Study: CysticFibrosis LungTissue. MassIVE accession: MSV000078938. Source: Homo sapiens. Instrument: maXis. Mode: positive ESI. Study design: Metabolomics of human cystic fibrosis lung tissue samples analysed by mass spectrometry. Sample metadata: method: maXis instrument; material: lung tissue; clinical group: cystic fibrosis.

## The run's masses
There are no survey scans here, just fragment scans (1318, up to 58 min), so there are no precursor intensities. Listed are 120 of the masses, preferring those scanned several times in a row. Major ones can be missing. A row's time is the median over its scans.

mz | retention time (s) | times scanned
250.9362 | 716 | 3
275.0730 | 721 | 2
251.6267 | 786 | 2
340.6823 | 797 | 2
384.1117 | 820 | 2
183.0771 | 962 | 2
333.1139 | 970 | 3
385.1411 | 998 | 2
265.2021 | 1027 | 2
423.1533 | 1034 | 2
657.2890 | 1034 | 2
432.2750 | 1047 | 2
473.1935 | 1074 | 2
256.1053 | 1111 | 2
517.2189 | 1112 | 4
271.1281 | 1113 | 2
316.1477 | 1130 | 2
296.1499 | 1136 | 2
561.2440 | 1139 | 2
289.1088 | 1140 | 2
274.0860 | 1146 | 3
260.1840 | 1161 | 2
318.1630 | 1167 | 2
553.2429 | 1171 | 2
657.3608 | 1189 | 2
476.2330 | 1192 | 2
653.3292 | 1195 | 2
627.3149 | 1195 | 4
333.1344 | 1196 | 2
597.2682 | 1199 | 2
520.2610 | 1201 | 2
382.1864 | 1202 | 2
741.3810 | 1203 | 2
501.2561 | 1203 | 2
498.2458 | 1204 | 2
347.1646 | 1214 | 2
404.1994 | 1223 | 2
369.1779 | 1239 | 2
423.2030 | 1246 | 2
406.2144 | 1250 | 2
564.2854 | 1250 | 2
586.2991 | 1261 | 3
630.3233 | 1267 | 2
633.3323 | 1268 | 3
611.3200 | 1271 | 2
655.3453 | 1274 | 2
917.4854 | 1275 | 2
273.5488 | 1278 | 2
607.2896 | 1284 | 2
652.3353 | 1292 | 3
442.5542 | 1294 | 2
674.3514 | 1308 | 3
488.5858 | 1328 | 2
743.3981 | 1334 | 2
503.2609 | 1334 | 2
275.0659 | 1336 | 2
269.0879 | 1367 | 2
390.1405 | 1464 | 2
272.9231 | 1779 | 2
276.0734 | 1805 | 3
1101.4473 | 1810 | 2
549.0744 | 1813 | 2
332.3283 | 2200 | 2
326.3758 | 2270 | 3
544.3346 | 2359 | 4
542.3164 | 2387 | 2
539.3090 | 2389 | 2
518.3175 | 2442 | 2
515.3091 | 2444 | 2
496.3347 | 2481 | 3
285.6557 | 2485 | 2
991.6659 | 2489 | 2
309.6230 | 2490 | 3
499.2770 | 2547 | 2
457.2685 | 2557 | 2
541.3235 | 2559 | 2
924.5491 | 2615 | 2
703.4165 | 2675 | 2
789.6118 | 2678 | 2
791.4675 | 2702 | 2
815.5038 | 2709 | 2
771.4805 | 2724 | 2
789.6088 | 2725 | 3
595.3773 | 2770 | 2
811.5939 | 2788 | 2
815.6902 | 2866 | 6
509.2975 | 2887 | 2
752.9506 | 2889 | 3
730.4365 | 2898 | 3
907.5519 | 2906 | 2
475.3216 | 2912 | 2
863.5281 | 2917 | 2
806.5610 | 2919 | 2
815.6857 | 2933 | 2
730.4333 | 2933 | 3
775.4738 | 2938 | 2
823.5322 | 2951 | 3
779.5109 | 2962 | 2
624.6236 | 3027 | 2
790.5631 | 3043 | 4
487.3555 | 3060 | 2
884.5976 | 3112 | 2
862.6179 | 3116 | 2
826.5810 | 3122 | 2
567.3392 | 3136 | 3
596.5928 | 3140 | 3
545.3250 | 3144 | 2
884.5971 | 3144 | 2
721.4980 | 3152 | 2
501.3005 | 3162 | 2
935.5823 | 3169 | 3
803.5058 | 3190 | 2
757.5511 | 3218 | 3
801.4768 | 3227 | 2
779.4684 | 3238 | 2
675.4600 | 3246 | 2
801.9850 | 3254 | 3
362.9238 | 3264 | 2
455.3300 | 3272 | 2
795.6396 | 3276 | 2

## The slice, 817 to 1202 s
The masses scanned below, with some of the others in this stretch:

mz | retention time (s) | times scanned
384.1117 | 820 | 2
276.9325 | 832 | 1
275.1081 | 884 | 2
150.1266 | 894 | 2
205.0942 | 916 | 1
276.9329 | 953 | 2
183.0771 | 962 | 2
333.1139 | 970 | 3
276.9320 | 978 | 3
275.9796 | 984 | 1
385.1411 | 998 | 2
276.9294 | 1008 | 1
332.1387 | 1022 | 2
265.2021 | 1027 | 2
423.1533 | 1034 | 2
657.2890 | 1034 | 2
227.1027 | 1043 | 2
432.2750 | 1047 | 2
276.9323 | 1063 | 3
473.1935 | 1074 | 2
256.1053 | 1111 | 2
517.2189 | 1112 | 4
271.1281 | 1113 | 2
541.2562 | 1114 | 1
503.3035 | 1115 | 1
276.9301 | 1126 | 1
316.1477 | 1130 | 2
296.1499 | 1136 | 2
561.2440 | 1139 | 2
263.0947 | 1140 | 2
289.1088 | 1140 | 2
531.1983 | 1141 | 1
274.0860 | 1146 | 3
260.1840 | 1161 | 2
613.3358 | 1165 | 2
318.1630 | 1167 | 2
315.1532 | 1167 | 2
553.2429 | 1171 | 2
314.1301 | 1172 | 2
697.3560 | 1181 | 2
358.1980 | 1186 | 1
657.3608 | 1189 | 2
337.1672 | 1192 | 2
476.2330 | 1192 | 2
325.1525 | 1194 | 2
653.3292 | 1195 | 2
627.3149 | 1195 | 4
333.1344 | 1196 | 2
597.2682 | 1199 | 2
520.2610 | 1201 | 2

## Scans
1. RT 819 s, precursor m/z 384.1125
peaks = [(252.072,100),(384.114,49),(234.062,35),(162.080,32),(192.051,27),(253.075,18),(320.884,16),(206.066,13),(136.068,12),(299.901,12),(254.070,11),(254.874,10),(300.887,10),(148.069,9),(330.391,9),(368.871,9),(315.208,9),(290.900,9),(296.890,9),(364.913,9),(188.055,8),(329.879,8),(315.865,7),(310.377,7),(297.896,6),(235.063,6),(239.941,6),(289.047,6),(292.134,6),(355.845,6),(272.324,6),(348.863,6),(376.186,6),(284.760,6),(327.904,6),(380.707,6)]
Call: Likely S-N6-succinyladenosine, O=C(O)CC(Nc1ncnc2c1ncn2C1OC(CO)C(O)C1O)C(=O)O (C14H17N5O8, [M+H]+). (p = 0.79).
Ranked candidates for C14H17N5O8 [M+H]+: S-N6-succinyladenosine, O=C(O)CC(Nc1ncnc2c1ncn2C1OC(CO)C(O)C1O)C(=O)O 79%; something else 21%
Fragment ions: 289.047 = C13H9N2O6+; 384.114 = C14H18N5O8+ precursor

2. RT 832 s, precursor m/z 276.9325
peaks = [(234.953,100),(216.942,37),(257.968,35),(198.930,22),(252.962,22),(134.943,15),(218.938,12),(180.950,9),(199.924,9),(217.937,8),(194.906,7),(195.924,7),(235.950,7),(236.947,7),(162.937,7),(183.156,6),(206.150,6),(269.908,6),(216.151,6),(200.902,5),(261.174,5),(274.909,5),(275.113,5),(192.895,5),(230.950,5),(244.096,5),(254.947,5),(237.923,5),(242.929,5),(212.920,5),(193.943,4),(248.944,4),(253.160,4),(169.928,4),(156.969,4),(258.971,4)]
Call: Likely inorganic or metal-containing ion. (p = 0.80)

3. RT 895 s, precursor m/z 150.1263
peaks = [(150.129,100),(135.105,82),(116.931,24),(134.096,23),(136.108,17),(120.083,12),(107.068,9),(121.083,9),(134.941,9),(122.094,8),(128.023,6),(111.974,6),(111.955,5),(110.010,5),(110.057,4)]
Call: Composition C10H16N+; not identified further. A better scan would help confirm this. (p = 0.97).
Fragment ions: 120.083 = C8H10N+; 134.096 = C9H12N+; 150.129 = C10H16N+ precursor

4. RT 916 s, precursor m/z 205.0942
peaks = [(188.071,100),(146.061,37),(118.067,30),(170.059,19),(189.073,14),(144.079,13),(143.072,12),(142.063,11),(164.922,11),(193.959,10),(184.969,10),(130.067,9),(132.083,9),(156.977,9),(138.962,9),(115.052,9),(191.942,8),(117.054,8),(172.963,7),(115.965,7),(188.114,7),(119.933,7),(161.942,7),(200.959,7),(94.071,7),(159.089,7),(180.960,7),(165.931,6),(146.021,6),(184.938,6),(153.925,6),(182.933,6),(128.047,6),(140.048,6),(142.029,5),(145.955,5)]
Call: Likely Tryptophan, NC(Cc1c[nH]c2ccccc12)C(=O)O (C11H12N2O2, [M+H]+). (p = 0.85). Class: Indoles and derivatives.
Ranked candidates for C11H12N2O2 [M+H]+: Tryptophan, NC(Cc1c[nH]c2ccccc12)C(=O)O 85%; something else 15%
Fragment ions: 115.052 = C4H7N2O2+; 118.067 = C8H8N+ (piece *c1c[nH]c2ccccc12); 130.067 = C9H8N+ indolylmethyl (quinolinium); 140.048 = C10H6N+; 144.079 = C10H10N+; 146.061 = C9H8NO+; 170.059 = C11H8NO+; 188.071 = C11H10NO2+

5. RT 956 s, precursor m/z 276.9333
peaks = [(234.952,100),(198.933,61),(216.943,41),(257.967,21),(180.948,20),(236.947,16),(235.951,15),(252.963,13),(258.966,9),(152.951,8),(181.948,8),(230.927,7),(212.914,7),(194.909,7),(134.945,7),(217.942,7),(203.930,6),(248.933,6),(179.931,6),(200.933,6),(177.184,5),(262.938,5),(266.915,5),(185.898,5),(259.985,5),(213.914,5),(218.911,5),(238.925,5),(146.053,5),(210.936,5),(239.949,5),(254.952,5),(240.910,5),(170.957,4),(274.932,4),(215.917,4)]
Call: Likely inorganic or metal-containing ion. (p = 0.80)

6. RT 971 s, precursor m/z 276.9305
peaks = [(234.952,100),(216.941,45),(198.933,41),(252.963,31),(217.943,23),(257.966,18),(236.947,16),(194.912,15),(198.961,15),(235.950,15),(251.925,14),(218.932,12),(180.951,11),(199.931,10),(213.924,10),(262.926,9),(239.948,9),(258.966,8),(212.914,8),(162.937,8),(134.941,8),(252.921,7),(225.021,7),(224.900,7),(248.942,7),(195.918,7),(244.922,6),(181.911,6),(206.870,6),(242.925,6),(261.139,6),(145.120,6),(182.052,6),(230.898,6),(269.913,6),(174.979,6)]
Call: Likely inorganic or metal-containing ion. (p = 0.80)

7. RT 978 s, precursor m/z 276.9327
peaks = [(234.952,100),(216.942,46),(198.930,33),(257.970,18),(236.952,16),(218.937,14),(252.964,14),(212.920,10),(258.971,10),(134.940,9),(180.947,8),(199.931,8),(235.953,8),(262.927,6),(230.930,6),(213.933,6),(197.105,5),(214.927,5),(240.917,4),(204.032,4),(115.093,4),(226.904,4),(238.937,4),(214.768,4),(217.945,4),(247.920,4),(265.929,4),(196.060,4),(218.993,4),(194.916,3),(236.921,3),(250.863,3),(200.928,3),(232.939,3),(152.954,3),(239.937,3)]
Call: Likely inorganic or metal-containing ion. (p = 0.80)

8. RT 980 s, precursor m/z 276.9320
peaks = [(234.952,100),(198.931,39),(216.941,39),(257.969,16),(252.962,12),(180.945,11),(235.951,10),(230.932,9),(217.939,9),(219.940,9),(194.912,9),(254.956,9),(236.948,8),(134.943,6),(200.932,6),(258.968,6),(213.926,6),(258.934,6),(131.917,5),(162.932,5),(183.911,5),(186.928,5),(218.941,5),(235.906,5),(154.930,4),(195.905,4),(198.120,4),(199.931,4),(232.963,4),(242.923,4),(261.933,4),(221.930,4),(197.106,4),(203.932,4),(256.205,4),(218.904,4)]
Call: Likely inorganic or metal-containing ion. (p = 0.80)

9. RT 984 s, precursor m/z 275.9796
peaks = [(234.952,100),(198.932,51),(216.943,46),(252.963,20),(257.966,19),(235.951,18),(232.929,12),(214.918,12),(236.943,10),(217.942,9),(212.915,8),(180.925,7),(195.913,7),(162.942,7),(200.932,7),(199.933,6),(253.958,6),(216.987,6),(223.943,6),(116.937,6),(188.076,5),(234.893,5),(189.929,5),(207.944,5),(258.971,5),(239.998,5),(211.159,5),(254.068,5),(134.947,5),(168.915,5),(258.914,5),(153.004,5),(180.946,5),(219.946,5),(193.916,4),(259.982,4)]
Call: Likely inorganic or metal-containing ion. (p = 0.80)

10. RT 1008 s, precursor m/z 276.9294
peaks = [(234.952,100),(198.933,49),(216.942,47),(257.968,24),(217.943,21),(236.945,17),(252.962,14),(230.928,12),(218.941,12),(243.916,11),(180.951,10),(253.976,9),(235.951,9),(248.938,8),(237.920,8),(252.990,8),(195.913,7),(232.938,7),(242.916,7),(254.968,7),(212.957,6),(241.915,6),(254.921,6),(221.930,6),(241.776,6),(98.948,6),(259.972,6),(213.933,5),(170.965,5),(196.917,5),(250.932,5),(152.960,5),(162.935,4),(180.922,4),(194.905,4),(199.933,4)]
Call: Likely inorganic or metal-containing ion. (p = 0.80)

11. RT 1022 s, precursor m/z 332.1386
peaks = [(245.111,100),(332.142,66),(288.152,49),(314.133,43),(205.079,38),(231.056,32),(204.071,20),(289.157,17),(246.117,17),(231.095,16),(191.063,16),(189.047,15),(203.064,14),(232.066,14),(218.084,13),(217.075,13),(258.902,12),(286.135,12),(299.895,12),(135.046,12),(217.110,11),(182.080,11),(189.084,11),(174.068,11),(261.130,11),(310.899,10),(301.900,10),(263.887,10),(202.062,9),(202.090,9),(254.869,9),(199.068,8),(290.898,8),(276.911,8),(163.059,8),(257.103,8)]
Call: Ion C17H19FN3O3+, likely [M+H]+ of C17H18FN3O3; structure open. (p = 0.94). Class: Quinolines and derivatives.
Fragment ions: 182.080 = C9H12NO3+; 189.047 = C10H6FN2O+; 189.084 = C11H10FN2+; 191.063 = C10H8FN2O+; 199.068 = C12H8FN2+; 205.079 = C11H10FN2O+; 231.056 = C12H8FN2O2+; 231.095 = C13H12FN2O+; 261.130 = C16H18FO2+; 286.135 = C16H17FN3O+; 288.152 = C16H19FN3O+; 314.133 = C17H17FN3O2+; 332.142 = C17H19FN3O3+ precursor

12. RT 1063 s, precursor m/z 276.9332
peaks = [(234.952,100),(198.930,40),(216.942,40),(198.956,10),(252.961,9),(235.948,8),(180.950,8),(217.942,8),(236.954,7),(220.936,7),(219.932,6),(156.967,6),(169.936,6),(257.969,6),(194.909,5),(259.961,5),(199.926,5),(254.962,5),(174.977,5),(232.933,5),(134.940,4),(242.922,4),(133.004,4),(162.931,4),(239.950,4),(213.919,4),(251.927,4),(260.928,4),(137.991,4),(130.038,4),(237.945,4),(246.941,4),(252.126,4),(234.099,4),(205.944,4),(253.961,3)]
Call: Likely inorganic or metal-containing ion. (p = 0.80)

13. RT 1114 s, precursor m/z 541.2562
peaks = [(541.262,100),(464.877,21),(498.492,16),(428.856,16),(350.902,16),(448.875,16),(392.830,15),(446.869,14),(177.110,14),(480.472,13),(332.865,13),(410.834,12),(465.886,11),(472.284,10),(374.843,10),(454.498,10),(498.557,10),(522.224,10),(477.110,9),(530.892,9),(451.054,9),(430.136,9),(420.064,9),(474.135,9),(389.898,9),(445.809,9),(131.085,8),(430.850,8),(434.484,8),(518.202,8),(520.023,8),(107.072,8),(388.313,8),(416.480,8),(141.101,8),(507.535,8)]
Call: Ion formula probably C22H46KO12+. This ion alone may not settle the call. Much of the strong signal is not assigned to this ion.

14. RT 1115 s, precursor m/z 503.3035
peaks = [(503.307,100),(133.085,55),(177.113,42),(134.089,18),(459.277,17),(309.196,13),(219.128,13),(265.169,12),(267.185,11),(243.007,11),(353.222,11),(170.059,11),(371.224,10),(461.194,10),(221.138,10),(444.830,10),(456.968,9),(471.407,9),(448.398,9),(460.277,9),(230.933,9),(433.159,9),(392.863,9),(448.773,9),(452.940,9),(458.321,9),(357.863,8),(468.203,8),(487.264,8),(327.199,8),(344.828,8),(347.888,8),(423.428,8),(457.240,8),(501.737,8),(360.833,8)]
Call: Likely undecaethylene glycol, OCCOCCOCCOCCOCCOCCOCCOCCOCCOCCOCCO (C22H46O12, [M+H]+).

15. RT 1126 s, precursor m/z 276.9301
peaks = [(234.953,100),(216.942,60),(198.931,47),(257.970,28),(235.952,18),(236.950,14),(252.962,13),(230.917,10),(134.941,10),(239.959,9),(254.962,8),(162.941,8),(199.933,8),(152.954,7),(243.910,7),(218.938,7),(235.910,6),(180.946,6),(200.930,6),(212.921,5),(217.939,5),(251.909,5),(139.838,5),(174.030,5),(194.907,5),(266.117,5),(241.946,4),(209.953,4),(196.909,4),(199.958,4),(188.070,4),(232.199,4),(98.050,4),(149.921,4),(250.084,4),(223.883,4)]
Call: Likely inorganic or metal-containing ion. (p = 0.80)

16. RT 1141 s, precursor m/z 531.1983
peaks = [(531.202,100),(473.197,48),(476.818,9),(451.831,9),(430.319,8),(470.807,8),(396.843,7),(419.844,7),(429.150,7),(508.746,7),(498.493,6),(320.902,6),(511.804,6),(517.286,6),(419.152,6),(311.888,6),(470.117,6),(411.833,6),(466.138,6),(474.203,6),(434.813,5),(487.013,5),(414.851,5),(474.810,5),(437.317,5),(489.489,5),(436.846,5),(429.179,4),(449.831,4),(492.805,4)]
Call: Ion formula probably C29H32NaO8+.

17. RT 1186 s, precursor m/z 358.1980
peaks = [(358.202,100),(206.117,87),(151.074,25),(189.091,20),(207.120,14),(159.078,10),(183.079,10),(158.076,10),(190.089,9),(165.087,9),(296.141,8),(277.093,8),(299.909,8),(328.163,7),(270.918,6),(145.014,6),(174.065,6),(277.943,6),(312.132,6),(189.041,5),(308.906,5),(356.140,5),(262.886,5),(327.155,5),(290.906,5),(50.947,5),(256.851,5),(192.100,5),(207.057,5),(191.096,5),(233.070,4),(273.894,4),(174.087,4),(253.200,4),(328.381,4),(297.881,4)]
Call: Composition C21H28NO4+; not identified further. (p = 0.98). Class: Isoquinolines and derivatives.
Fragment ions: 151.074 = C9H11O2+; 183.079 = C13H11O+; 189.091 = C12H13O2+; 192.100 = C11H14NO2+; 206.117 = C12H16NO2+; 358.202 = C21H28NO4+ precursor

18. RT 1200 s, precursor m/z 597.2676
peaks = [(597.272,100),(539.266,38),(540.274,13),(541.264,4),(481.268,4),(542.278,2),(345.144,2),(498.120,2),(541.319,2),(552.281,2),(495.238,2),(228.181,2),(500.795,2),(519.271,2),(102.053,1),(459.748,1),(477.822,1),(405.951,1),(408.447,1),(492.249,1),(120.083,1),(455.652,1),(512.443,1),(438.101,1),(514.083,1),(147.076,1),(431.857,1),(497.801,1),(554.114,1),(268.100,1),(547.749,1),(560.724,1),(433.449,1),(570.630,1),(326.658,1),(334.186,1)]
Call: Ion formula probably C31H42NaO10+. (p = 0.76).
Fragment ions: 345.144 = C21H22NaO3+; 597.272 = C31H42NaO10+ precursor

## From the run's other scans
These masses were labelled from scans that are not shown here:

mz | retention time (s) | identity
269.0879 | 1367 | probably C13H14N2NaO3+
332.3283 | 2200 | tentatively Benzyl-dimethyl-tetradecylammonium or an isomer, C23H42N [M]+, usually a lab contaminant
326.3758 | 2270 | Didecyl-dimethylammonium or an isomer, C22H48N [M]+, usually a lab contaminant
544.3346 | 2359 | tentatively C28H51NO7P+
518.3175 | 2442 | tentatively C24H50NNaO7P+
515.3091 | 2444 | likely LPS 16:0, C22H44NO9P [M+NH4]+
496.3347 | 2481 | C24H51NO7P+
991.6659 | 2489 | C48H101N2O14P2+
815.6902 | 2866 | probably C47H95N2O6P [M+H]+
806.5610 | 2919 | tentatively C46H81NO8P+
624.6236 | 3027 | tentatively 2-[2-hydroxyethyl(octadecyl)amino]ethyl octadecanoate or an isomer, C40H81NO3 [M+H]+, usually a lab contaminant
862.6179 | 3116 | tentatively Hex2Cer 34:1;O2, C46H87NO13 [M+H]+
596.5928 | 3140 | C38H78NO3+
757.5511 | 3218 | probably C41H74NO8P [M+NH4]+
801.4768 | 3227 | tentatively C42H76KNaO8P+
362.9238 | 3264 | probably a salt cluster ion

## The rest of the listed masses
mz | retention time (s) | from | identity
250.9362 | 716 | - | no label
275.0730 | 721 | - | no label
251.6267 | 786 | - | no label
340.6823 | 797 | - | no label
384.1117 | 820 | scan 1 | likely S-N6-succinyladenosine, C14H17N5O8 [M+H]+
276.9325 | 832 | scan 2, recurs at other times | probably an inorganic or metal-containing ion (perhaps background, or a peak's tail)
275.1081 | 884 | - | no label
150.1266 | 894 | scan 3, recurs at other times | probably C10H16N+ (perhaps background, or a peak's tail)
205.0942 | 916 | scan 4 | likely Tryptophan, C11H12N2O2 [M+H]+
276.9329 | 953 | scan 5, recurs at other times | probably an inorganic or metal-containing ion (perhaps background, or a peak's tail)
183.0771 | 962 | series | likely an ethoxylated polymer, in a series with steps of C2H4O
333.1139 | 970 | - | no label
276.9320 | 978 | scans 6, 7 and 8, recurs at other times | probably an inorganic or metal-containing ion (perhaps background, or a peak's tail)
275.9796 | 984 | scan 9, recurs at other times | probably an inorganic or metal-containing ion (perhaps background, or a peak's tail)
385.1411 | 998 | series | likely an ethoxylated polymer, in a series with steps of C2H4O
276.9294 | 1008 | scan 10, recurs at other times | probably an inorganic or metal-containing ion (perhaps background, or a peak's tail)
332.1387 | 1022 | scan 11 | probably C17H18FN3O3 [M+H]+
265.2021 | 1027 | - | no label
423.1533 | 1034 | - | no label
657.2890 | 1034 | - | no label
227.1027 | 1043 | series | likely an ethoxylated polymer, in a series with steps of C2H4O
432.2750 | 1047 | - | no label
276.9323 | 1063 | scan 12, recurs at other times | probably an inorganic or metal-containing ion (perhaps background, or a peak's tail)
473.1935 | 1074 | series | likely an ethoxylated polymer, in a series with steps of C2H4O
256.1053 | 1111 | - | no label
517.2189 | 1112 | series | likely an ethoxylated polymer, in a series with steps of C2H4O
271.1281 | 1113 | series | likely an ethoxylated polymer, in a series with steps of C2H4O
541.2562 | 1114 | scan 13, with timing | probably [M+K]+ of the molecule that gives 503.3035 (likely undecaethylene glycol), usually a lab contaminant
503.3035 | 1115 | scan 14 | likely undecaethylene glycol, C22H46O12 [M+H]+, usually a lab contaminant
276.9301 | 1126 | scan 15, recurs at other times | probably an inorganic or metal-containing ion (perhaps background, or a peak's tail)
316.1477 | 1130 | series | likely an ethoxylated polymer, in a series with steps of C2H4O
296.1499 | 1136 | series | likely an ethoxylated polymer, in a series with steps of C2H4O
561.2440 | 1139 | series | likely an ethoxylated polymer, in a series with steps of C2H4O
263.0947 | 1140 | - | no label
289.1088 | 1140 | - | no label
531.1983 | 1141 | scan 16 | tentatively C29H32NaO8+
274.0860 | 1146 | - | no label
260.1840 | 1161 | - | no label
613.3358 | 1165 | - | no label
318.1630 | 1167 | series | likely an ethoxylated polymer, in a series with steps of C2H4O
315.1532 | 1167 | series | likely an ethoxylated polymer, in a series with steps of C2H4O
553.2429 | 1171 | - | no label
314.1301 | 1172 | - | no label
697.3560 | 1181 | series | likely an ethoxylated polymer, in a series with steps of C2H4O
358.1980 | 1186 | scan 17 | C21H28NO4+
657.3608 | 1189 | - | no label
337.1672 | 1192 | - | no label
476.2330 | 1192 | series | likely an ethoxylated polymer, in a series with steps of C2H4O
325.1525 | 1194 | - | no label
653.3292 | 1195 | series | likely an ethoxylated polymer, in a series with steps of C2H4O
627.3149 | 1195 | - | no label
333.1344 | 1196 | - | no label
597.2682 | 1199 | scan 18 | tentatively C31H42NaO10+
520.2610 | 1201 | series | likely an ethoxylated polymer, in a series with steps of C2H4O
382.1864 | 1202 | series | likely an ethoxylated polymer, in a series with steps of C2H4O
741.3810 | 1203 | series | likely an ethoxylated polymer, in a series with steps of C2H4O
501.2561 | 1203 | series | likely an ethoxylated polymer, in a series with steps of C2H4O
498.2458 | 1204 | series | likely an ethoxylated polymer, in a series with steps of C2H4O
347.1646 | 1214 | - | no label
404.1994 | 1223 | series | likely an ethoxylated polymer, in a series with steps of C2H4O
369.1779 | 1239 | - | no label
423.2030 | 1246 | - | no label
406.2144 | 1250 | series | likely an ethoxylated polymer, in a series with steps of C2H4O
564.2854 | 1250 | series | likely an ethoxylated polymer, in a series with steps of C2H4O
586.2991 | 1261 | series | likely an ethoxylated polymer, in a series with steps of C2H4O
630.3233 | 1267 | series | likely an ethoxylated polymer, in a series with steps of C2H4O
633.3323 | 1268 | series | likely an ethoxylated polymer, in a series with steps of C2H4O
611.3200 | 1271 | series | likely an ethoxylated polymer, in a series with steps of C2H4O
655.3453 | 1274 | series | likely an ethoxylated polymer, in a series with steps of C2H4O
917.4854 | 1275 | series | likely an ethoxylated polymer, in a series with steps of C2H4O
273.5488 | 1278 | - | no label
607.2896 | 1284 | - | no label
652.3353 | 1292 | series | likely an ethoxylated polymer, in a series with steps of C2H4O
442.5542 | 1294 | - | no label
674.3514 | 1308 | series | likely an ethoxylated polymer, in a series with steps of C2H4O
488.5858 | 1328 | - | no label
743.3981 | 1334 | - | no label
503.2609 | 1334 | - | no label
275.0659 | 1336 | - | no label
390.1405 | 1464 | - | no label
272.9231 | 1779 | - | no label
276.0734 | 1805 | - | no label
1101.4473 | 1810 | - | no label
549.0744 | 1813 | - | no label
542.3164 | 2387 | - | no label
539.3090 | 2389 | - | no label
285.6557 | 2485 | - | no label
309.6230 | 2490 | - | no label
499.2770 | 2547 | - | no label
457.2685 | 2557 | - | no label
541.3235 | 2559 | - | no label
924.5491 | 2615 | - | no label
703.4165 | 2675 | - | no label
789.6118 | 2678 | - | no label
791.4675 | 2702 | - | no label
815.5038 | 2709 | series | likely an ethoxylated polymer, in a series with steps of C2H4O
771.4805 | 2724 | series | likely an ethoxylated polymer, in a series with steps of C2H4O
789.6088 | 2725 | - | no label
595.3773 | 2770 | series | likely an ethoxylated polymer, in a series with steps of C2H4O
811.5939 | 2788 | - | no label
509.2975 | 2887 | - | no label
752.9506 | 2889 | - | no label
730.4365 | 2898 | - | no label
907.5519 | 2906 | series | likely an ethoxylated polymer, in a series with steps of C2H4O
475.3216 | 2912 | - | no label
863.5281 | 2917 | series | likely an ethoxylated polymer, in a series with steps of C2H4O
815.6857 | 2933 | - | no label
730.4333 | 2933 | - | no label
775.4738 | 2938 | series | likely an ethoxylated polymer, in a series with steps of C2H4O
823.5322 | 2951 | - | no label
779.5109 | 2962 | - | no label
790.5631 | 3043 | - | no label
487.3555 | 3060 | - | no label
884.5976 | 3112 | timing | probably [M+Na]+ of the molecule that gives 862.6179 (tentatively Hex2Cer 34:1;O2)
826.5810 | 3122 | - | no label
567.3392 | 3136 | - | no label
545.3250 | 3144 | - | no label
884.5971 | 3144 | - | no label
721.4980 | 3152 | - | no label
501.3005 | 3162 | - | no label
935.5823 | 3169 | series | likely an ethoxylated polymer, in a series with steps of C2H4O
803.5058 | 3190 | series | likely an ethoxylated polymer, in a series with steps of C2H4O
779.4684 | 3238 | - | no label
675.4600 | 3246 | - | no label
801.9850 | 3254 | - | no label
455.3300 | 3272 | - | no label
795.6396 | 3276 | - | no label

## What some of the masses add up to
- At 1115 s, 2 masses probably come from one molecule, likely undecaethylene glycol (C22H46O12), usually a lab contaminant: 503.3035 [M+H]+ and 541.2562 [M+K]+.
- At 3116 s, 2 masses probably come from one molecule, tentatively Hex2Cer 34:1;O2 (C46H87NO13): 862.6179 [M+H]+ and 884.5976 [M+Na]+.